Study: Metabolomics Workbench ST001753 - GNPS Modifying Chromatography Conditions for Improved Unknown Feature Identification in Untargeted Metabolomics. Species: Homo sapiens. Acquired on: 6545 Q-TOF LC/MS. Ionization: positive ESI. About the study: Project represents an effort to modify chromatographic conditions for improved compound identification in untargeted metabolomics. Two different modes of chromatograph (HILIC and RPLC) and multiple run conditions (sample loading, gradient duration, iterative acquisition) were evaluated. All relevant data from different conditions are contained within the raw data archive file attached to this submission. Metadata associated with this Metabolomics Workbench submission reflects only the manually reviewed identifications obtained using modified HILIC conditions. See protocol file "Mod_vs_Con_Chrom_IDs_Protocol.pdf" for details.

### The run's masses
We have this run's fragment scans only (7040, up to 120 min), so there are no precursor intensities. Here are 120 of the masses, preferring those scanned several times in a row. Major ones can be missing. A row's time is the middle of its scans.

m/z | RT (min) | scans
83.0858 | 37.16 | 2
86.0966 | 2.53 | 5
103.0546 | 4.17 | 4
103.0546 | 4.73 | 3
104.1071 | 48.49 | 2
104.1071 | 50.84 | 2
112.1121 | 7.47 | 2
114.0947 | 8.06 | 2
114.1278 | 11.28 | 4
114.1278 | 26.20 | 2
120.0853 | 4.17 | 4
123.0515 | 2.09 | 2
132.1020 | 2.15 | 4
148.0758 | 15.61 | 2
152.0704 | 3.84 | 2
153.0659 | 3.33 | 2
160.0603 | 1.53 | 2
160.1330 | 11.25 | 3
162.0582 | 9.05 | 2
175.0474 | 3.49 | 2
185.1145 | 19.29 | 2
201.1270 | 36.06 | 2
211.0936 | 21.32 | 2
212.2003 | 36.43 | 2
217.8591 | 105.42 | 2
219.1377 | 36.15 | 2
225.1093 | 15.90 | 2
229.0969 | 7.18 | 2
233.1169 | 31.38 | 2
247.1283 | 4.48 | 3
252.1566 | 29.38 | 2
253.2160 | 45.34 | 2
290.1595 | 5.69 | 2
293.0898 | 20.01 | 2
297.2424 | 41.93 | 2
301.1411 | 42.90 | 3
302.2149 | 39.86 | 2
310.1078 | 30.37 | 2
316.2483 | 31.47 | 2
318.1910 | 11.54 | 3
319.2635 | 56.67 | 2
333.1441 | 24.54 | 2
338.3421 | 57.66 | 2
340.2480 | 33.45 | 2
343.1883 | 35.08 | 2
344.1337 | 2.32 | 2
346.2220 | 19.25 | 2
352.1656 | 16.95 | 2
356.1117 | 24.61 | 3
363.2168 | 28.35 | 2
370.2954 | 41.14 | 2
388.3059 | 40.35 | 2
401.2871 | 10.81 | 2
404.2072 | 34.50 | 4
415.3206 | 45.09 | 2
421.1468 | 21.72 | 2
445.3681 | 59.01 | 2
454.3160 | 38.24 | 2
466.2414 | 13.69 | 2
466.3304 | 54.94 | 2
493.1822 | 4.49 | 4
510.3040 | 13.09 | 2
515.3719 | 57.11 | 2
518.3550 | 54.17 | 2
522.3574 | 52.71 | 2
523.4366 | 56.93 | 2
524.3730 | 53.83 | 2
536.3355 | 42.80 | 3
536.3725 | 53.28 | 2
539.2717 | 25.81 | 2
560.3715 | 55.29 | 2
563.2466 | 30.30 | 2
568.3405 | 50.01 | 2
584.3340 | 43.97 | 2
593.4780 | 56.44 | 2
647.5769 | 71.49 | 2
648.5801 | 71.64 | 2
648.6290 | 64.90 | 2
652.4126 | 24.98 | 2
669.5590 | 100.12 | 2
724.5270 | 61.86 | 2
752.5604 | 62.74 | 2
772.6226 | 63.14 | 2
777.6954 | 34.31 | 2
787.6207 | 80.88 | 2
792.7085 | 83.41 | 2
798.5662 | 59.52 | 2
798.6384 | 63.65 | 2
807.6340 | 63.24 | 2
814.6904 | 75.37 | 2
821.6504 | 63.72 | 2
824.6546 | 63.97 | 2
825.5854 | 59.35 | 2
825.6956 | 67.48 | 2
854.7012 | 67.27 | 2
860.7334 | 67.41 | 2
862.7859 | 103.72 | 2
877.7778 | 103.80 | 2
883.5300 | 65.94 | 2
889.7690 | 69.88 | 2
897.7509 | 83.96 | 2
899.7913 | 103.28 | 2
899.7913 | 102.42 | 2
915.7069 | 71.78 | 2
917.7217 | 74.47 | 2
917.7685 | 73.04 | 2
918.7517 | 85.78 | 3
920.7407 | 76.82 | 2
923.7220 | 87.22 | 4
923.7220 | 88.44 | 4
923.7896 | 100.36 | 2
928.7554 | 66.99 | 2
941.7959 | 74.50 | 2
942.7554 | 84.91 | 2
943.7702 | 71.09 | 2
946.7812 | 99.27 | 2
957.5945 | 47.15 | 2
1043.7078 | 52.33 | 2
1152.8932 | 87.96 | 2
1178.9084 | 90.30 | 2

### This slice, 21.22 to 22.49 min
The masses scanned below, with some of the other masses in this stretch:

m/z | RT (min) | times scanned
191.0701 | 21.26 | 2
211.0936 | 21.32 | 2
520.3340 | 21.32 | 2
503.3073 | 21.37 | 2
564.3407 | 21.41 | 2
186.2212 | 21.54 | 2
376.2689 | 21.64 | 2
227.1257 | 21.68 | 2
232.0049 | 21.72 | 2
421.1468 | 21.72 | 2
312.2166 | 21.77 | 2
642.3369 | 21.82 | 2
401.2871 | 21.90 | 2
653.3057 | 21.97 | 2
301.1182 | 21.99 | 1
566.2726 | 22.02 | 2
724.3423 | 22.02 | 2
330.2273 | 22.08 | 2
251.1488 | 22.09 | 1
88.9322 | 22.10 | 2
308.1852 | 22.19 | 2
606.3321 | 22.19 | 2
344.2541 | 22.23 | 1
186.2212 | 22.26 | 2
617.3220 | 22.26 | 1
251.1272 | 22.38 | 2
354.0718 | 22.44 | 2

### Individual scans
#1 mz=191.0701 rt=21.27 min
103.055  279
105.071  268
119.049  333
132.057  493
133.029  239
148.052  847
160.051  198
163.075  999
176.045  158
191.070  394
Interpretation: Putatively 3,4-Dimethoxycinnamic acid (C11H12O4, [M+H-H2O]+): COc1ccc(C=CC(=O)O)cc1OC. Compound class: Cinnamic acids and derivatives.
Fragment ions: 103.055 = C8H7+ (C3H4O3 lost) | 105.071 = C8H9+ (C3H2O3 lost) | 119.049 = C8H7O+ (C3H4O2 lost) | 132.057 = C9H8O+• | 133.029 = C8H5O2+ (C3H6O lost) | 148.052 = C9H8O2+• | 160.051 = C10H8O2+• | 163.075 = C10H11O2+ (CO lost) | 191.070 = C11H11O3+ (precursor)

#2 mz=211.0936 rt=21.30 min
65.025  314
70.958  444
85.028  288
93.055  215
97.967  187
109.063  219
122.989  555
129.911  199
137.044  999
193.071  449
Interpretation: Fragments with one fitting formula: 93.055 C3H9O3+, 85.028 C4H5O2+. No confident formula. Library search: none.

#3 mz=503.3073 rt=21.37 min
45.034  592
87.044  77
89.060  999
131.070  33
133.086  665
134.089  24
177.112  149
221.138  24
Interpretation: undecaethylene glycol, C22H46O12, [M+H]+, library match (level 2). SMILES OCCOCCOCCOCCOCCOCCOCCOCCOCCOCCOCCO. Class: Organic oxygen compounds > Organooxygen compounds.
Fragment ions: 87.044 = C4H7O2+ | 89.060 = C4H9O2+ from *CCOCCO | 131.070 = C6H11O3+ | 133.086 = C6H13O3+ from *CCOCCOCCO | 177.112 = C8H17O4+ from *CCOCCOCCOCCO | 221.138 = C10H21O5+ from *CCOCCOCCOCCOCCO

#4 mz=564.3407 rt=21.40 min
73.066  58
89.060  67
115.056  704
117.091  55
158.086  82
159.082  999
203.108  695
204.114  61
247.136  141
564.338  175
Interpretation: Fragments with one fitting formula: 117.091 C6H13O2+, 89.060 C4H9O2+. No confident formula. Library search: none.

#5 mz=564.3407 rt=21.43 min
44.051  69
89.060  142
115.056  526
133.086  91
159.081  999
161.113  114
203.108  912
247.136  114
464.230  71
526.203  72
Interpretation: Fragments with one fitting formula: 133.086 C6H13O3+, 89.060 C4H9O2+. No confident formula. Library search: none.

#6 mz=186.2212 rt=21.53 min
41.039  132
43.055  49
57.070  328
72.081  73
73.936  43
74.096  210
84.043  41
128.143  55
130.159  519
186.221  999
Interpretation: The ion is C12H28N+. (p = 1.00).
Fragment ions: 41.039 = C3H5+ | 57.070 = C4H9+ (C8H19N lost) | 72.081 = C4H10N+ (C8H18 lost) | 74.096 = C4H12N+ (C8H16 lost) | 128.143 = C8H18N+ (C4H10 lost) | 130.159 = C8H20N+ (C4H8 lost) | 186.221 = C12H28N+ (precursor)

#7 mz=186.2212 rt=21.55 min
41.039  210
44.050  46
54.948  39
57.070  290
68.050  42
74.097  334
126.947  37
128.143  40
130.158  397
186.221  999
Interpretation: The ion is C12H28N+. (p = 1.00).
Fragment ions: 41.039 = C3H5+ | 44.050 = C2H6N+ (C10H22 lost) | 57.070 = C4H9+ (C8H19N lost) | 74.097 = C4H12N+ (C8H16 lost) | 128.143 = C8H18N+ (C4H10 lost) | 130.158 = C8H20N+ (C4H8 lost) | 186.221 = C12H28N+ (precursor)

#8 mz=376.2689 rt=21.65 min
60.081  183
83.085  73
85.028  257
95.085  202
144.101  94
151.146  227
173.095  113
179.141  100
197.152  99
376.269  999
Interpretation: acylcarnitine; CAR 12:0;O2; C19H37NO6; [M+H]+.
Fragment ions: 60.081 = C3H10N+ | 83.085 = C6H11+ | 85.028 = C4H5O2+ | 95.085 = C7H11+ | 144.101 = C7H14NO2+ | 173.095 = C12H13O+ | 376.269 = C19H38NO6+ (precursor)

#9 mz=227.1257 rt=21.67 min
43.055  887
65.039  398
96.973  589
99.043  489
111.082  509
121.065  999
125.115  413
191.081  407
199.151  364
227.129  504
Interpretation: Fragments with one fitting formula: 121.065 C8H9O+. No confident formula. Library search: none.

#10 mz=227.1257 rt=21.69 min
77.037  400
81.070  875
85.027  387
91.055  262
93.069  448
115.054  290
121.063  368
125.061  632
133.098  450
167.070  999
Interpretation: Fragments with one fitting formula: 93.069 C7H9+, 81.070 C6H9+. No confident formula. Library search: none.

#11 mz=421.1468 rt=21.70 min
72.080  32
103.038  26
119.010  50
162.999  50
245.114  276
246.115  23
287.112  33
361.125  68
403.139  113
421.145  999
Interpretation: The ion is C19H26NaO9+. (p = 0.90).
Fragment ions: 103.038 = C4H7O3+ | 119.010 = C5H4NaO2+ | 245.114 = C13H18NaO3+ (C6H8O6 lost) | 287.112 = C13H19O7+ (C6H7NaO2 lost) | 361.125 = C17H22NaO7+ (C2H4O2 lost) | 421.145 = C19H26NaO9+ (precursor)

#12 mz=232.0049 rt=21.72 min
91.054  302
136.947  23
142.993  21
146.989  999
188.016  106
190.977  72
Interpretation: Neutral losses: CO2 to 188.016. No confident formula. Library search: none.

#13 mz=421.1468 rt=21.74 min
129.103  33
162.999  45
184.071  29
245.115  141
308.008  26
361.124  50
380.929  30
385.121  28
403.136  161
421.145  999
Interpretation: Neutral losses: H2O to 403.136, C2H4O2 to 361.124, C6H8O6 to 245.115. No confident formula. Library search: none.

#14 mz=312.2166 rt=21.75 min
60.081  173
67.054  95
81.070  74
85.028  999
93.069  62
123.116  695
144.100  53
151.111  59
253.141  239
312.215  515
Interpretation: Level 3: CAR 10:2 | C17H29NO4 | [M+H]+.
Fragment ions: 60.081 = C3H10N+ | 67.054 = C5H7+ | 81.070 = C6H9+ | 85.028 = C4H5O2+ | 93.069 = C7H9+ | 123.116 = C9H15+ (C8H15NO4 lost) | 151.111 = C10H15O+ (C7H15NO3 lost) | 312.215 = C17H30NO4+ (precursor)

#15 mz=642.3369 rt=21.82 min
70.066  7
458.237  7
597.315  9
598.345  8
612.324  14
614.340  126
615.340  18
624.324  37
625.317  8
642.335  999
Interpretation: Neutral losses: H2O to 624.324, CO to 614.340, CH2O to 612.324. Fragments with one fitting formula: 70.066 C4H8N+. Ranked ion formulas (unconfirmed): C34H48N3O9+, score 0.17. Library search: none.

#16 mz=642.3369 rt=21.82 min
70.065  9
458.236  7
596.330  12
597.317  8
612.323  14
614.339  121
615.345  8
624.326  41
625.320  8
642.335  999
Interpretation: Neutral losses: H2O to 624.326, CO to 614.339. Ranked ion formulas (unconfirmed): C46H44NO2+, score 0.62. If C46H44NO2+: fragments: 624.326 C46H42NO+, 614.339 C45H44NO+, 612.323 C45H42NO+, 597.317 C45H41O+, 596.330 C45H42N+, 70.065 C4H8N+. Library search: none.

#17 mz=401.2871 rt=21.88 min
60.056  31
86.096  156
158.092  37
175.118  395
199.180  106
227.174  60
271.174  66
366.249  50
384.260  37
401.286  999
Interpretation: isoleucylleucylarginine, CCC(C)C(N)C(=O)NC(CC(C)C)C(=O)NC(CCCN=C(N)N)C(=O)O or a close isomer (C18H36N6O4, [M+H]+). (p = 0.96).
Fragment ions: 86.096 = C5H12N+ | 158.092 = C6H12N3O2+ | 175.118 = C6H15N4O2+ | 199.180 = C11H23N2O+ | 366.249 = C18H32N5O3+ (H2O + NH3 lost) | 384.260 = C18H34N5O4+ (NH3 lost) | 401.286 = C18H37N6O4+ (precursor)

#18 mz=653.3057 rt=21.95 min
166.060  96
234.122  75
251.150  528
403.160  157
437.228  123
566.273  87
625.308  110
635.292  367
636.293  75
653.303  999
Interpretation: Ion C31H41N8O8+, likely [M+H]+ of C31H40N8O8; structure open. (p = 0.99). Likely class: Carboxylic acids and derivatives.
Structure candidates for C31H40N8O8 [M+H]+, most likely first: CCC(C)C1NC(=O)C(Cc2cnc[nH]2)NC(=O)C(Cc2c[nH]c3ccccc23)NC(=O)C(CCC(=O)O)NC(=O)C(CO)NC1=O (in silico), p=0.11 | CC(C)CC1NC(=O)C(Cc2cnc[nH]2)NC(=O)C(Cc2c[nH]c3ccccc23)NC(=O)C(CCC(=O)O)NC(=O)C(CO)NC1=O (in silico), p=0.05 | something else, p=0.84
Fragment ions: 166.060 = C7H8N3O2+ | 234.122 = C12H16N3O2+ | 566.273 = C28H36N7O6+ (C3H5NO2 lost) | 625.308 = C30H41N8O7+ (CO lost) | 635.292 = C31H39N8O7+ (H2O lost) | 653.303 = C31H41N8O8+ (precursor)

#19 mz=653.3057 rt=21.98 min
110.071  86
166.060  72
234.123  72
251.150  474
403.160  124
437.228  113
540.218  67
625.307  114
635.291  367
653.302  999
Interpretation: Ion C31H41N8O8+, likely [M+H]+ of C31H40N8O8; structure open. (p = 0.99). Likely class: Carboxylic acids and derivatives.
Structure candidates for C31H40N8O8 [M+H]+, most likely first: CCC(C)C1NC(=O)C(Cc2cnc[nH]2)NC(=O)C(Cc2c[nH]c3ccccc23)NC(=O)C(CCC(=O)O)NC(=O)C(CO)NC1=O (in silico), p=0.11 | CC(C)CC1NC(=O)C(Cc2cnc[nH]2)NC(=O)C(Cc2c[nH]c3ccccc23)NC(=O)C(CCC(=O)O)NC(=O)C(CO)NC1=O (in silico), p=0.05 | something else, p=0.84
Fragment ions: 110.071 = C5H8N3+ | 166.060 = C7H8N3O2+ | 234.123 = C12H16N3O2+ | 540.218 = C25H30N7O7+ (C6H11NO lost) | 625.307 = C30H41N8O7+ (CO lost) | 635.291 = C31H39N8O7+ (H2O lost) | 653.302 = C31H41N8O8+ (precursor)

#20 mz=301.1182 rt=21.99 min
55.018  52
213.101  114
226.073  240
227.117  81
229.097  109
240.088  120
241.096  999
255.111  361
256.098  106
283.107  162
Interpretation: Ion C16H17N2O4+, likely [M+H]+ of C16H16N2O4; structure open. (p = 0.90).
Structure candidates for C16H16N2O4 [M+H]+, most likely first: C=CC1=C(C)C(=CC2=NC(=O)C(CCC(=O)O)=C2C)NC1=O, p=0.16 | something else, p=0.84
Fragment ions: 55.018 = C3H3O+ | 213.101 = C13H13N2O+ (C3H4O3 lost) | 226.073 = C13H10N2O2+• | 227.117 = C14H15N2O+ (C2H2O3 lost) | 229.097 = C13H13N2O2+ (C3H4O2 lost) | 240.088 = C14H12N2O2+• | 241.096 = C14H13N2O2+ (C2H4O2 lost) | 255.111 = C15H15N2O2+ (CH2O2 lost) | 283.107 = C16H15N2O3+ (H2O lost)

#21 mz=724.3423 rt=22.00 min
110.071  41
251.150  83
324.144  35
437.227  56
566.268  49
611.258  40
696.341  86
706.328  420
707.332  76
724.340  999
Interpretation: Ion C34H46N9O9+, likely [M+H]+ of C34H45N9O9; structure open. (p = 0.95). Likely class: Carboxylic acids and derivatives.
Structure candidates for C34H45N9O9 [M+H]+, most likely first: CCC(C)C1NC(=O)C(Cc2cnc[nH]2)NC(=O)C(Cc2c[nH]c3ccccc23)NC(=O)C(CCC(=O)O)NC(=O)C(CO)NC(=O)C(C)NC1=O (in silico), p=0.06 | CC(C)CC1NC(=O)C(C)NC(=O)C(CO)NC(=O)C(CCC(=O)O)NC(=O)C(Cc2c[nH]c3ccccc23)NC(=O)C(Cc2cnc[nH]2)NC1=O (in silico), p=0.04 | something else, p=0.90
Fragment ions: 110.071 = C5H8N3+ | 251.150 = C12H19N4O2+ | 706.328 = C34H44N9O8+ (H2O lost) | 724.340 = C34H46N9O9+ (precursor)

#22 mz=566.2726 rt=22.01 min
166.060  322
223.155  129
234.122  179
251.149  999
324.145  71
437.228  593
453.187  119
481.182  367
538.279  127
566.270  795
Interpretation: Ion C28H36N7O6+, likely [M+H]+ of C28H35N7O6; structure open. (p = 0.98).
Fragment ions: 166.060 = C7H8N3O2+ | 223.155 = C11H19N4O+ | 234.122 = C12H16N3O2+ | 324.145 = C17H18N5O2+ | 437.228 = C23H29N6O3+ (C5H7NO3 lost) | 453.187 = C22H25N6O5+ (C6H11NO lost) | 481.182 = C23H25N6O6+ (C5H11N lost) | 538.279 = C27H36N7O5+ (CO lost) | 566.270 = C28H36N7O6+ (precursor)

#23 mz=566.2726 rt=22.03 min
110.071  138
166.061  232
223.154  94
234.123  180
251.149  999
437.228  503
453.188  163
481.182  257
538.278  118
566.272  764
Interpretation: Ion C28H36N7O6+, likely [M+H]+ of C28H35N7O6; structure open. (p = 0.98). Likely class: Carboxylic acids and derivatives.
Fragment ions: 110.071 = C5H8N3+ | 166.061 = C7H8N3O2+ | 234.123 = C12H16N3O2+ | 437.228 = C23H29N6O3+ (C5H7NO3 lost) | 481.182 = C23H25N6O6+ (C5H11N lost) | 538.278 = C27H36N7O5+ (CO lost) | 566.272 = C28H36N7O6+ (precursor)

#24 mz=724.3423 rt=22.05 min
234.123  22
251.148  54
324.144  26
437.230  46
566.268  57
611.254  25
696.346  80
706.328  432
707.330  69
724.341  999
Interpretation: Ion C34H46N9O9+, likely [M+H]+ of C34H45N9O9; structure open. (p = 0.94). Likely class: Carboxylic acids and derivatives.
Structure candidates for C34H45N9O9 [M+H]+, most likely first: CCC(C)C1NC(=O)C(Cc2cnc[nH]2)NC(=O)C(Cc2c[nH]c3ccccc23)NC(=O)C(CCC(=O)O)NC(=O)C(CO)NC(=O)C(C)NC1=O (in silico), p=0.06 | CC(C)CC1NC(=O)C(C)NC(=O)C(CO)NC(=O)C(CCC(=O)O)NC(=O)C(Cc2c[nH]c3ccccc23)NC(=O)C(Cc2cnc[nH]2)NC1=O (in silico), p=0.04 | something else, p=0.90
Fragment ions: 234.123 = C12H16N3O2+ | 251.148 = C11H23O6+ | 566.268 = C23H36N9O8+ (C11H10O lost) | 611.254 = C28H35N8O8+ (C6H11NO lost) | 696.346 = C33H46N9O8+ (CO lost) | 706.328 = C34H44N9O8+ (H2O lost) | 724.341 = C34H46N9O9+ (precursor)

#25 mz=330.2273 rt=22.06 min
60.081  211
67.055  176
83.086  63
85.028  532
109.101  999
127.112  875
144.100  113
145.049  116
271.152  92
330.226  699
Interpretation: Level 3: CAR 10:1;O | C17H31NO5 | [M+H]+.
Fragment ions: 60.081 = C3H10N+ | 67.055 = C5H7+ | 83.086 = C6H11+ | 85.028 = C4H5O2+ | 109.101 = C8H13+ | 127.112 = C8H15O+ | 145.049 = C6H9O4+ (C11H23NO lost) | 271.152 = C14H23O5+ (C3H9N lost) | 330.226 = C17H32NO5+ (precursor)

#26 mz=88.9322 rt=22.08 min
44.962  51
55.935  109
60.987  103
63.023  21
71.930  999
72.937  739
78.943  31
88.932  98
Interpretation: Likely inorganic or metal-containing ion. (p = 0.80)

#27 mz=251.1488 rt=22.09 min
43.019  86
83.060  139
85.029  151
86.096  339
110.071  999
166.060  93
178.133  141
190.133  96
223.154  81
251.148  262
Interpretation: The ion is best explained as C12H19N4O2+.
Fragment ions: 43.019 = C2H3O+ | 83.060 = C4H7N2+ (C8H12N2O2 lost) | 85.029 = C4H5O2+ (C8H14N4 lost) | 86.096 = C5H12N+ (C7H7N3O2 lost) | 110.071 = C5H8N3+ (C7H11NO2 lost) | 166.060 = C7H8N3O2+ (C5H11N lost) | 178.133 = C10H16N3+ (C2H3NO2 lost) | 190.133 = C11H16N3+ (CH3NO2 lost) | 223.154 = C11H19N4O+ (CO lost) | 251.148 = C12H19N4O2+ (precursor)

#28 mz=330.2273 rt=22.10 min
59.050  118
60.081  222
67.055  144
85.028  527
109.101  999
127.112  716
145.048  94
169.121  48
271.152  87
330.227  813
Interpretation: Level 3: CAR 10:1;O | C17H31NO5 | [M+H]+.
Fragment ions: 59.050 = C3H7O+ | 60.081 = C3H10N+ | 67.055 = C5H7+ | 85.028 = C4H5O2+ | 109.101 = C8H13+ | 127.112 = C8H15O+ | 169.121 = C10H17O2+ (C7H15NO3 lost) | 330.227 = C17H32NO5+ (precursor)

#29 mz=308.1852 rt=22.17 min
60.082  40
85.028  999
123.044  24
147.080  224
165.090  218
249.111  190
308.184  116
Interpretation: The ion is C17H26NO4+. (p = 1.00).
Fragment ions: 85.028 = C4H5O2+ | 147.080 = C10H11O+ (C7H15NO3 lost) | 165.090 = C10H13O2+ (C7H13NO2 lost) | 249.111 = C14H17O4+ (C3H9N lost) | 308.184 = C17H26NO4+ (precursor)

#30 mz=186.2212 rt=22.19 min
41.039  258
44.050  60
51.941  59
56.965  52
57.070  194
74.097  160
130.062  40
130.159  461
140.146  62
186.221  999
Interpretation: Ion formula probably C12H28N+. This spectrum alone may not be enough to confirm it. (p = 0.84).
Fragment ions: 41.039 = C3H5+ | 44.050 = C2H6N+ (C10H22 lost) | 57.070 = C4H9+ (C8H19N lost) | 74.097 = C4H12N+ (C8H16 lost) | 130.159 = C8H20N+ (C4H8 lost) | 186.221 = C12H28N+ (precursor)

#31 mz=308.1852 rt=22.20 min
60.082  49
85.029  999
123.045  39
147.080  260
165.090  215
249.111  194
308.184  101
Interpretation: The ion is C17H26NO4+. (p = 1.00).
Fragment ions: 60.082 = C3H10N+ | 85.029 = C4H5O2+ | 147.080 = C10H11O+ (C7H15NO3 lost) | 165.090 = C10H13O2+ (C7H13NO2 lost) | 249.111 = C14H17O4+ (C3H9N lost) | 308.184 = C17H26NO4+ (precursor)

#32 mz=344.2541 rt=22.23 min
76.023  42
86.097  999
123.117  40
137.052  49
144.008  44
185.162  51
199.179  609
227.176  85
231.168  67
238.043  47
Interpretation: Fragments with one fitting formula: 86.097 C5H12N+. Possible markers: 86.097 (leucine or isoleucine immonium). Ranked ion formulas (unconfirmed): C17H34N3O4+, score 0.26. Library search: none.

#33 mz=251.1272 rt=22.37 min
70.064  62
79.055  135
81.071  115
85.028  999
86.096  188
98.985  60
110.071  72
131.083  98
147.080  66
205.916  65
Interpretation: Fragments with one fitting formula: 110.071 C5H8N3+, 86.096 C5H12N+, 85.028 C4H5O2+, 70.064 C4H8N+. Possible markers: 86.096 (leucine or isoleucine immonium). No confident formula. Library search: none.

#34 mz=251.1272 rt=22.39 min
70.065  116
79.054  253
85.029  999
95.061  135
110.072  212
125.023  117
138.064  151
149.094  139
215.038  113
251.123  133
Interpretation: Fragments with one fitting formula: 125.023 C6H5O3+, 95.061 C5H7N2+, 85.029 C4H5O2+, 79.054 C6H7+, 70.065 C4H8N+. No confident formula. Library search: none.

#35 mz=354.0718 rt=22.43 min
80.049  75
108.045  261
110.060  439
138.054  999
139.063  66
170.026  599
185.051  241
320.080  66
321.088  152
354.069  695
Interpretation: Putatively 4'-O-Demethyl pantoprazole sulfide (C15H13F2N3O3S, [M+H]+): COc1c(CSc2nc3ccc(OC(F)F)cc3[nH]2)[nH]ccc1=O.
Fragment ions: 80.049 = C5H6N+ | 110.060 = C6H8NO+ | 138.054 = C7H8NO2+ from *Cc1[nH]ccc(=O)c1OC | 170.026 = C7H8NO2S+ from *SCc1[nH]ccc(=O)c1OC | 354.069 = C15H14F2N3O3S+ (precursor)

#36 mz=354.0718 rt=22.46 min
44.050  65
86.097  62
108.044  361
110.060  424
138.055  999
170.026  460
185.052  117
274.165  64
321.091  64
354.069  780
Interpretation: Tentative: 4'-O-Demethyl pantoprazole sulfide (C15H13F2N3O3S, [M+H]+), COc1c(CSc2nc3ccc(OC(F)F)cc3[nH]2)[nH]ccc1=O, or a close isomer.
Fragment ions: 108.044 = C6H6NO+ | 138.055 = C7H8NO2+ | 170.026 = C7H8NO2S+ (C8H6F2N2O lost) | 185.052 = C8H7F2N2O+ (C7H7NO2S lost) | 354.069 = C15H14F2N3O3S+ (precursor)

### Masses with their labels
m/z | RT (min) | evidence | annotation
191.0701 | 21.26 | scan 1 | putatively 3,4-Dimethoxycinnamic acid, C11H12O4 [M+H-H2O]+
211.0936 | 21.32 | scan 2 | no label
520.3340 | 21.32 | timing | probably [M+NH4]+ of the molecule that gives 503.3073 (putatively undecaethylene glycol), usually a lab contaminant
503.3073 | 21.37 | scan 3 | putatively undecaethylene glycol, C22H46O12 [M+H]+, usually a lab contaminant
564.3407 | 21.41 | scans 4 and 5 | no label
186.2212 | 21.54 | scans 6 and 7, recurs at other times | C12H28N+ (perhaps background, or a peak's tail)
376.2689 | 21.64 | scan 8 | CAR 12:0;O2, C19H37NO6 [M+H]+
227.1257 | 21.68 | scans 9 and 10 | no label
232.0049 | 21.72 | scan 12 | no label
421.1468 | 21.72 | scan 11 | C19H26NaO9+
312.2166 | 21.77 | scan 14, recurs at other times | CAR 10:2, C17H29NO4 [M+H]+ (perhaps background, or a peak's tail)
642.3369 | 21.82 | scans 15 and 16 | no label
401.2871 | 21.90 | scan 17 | isoleucylleucylarginine or an isomer, C18H36N6O4 [M+H]+
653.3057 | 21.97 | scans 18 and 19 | probably C31H40N8O8 [M+H]+
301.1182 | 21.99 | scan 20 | probably C16H16N2O4 [M+H]+
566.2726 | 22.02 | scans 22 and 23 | probably C28H35N7O6 [M+H]+
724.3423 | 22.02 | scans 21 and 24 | probably C34H45N9O9 [M+H]+
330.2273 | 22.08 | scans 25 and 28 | CAR 10:1;O, C17H31NO5 [M+H]+
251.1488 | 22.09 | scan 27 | C12H19N4O2+
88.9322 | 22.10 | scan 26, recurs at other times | probably an inorganic or metal-containing ion (perhaps background, or a peak's tail)
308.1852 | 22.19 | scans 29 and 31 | C17H26NO4+
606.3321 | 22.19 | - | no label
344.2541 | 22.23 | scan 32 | no label
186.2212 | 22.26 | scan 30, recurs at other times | tentatively C12H28N+ (perhaps background, or a peak's tail)
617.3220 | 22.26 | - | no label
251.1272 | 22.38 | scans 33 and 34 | no label
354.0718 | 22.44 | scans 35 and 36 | putatively 4'-O-Demethyl pantoprazole sulfide, C15H13F2N3O3S [M+H]+

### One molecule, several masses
- At 21.37 min, 2 masses probably come from one molecule, putatively undecaethylene glycol (C22H46O12), usually a lab contaminant: 503.3073 [M+H]+ and 520.3340 [M+NH4]+.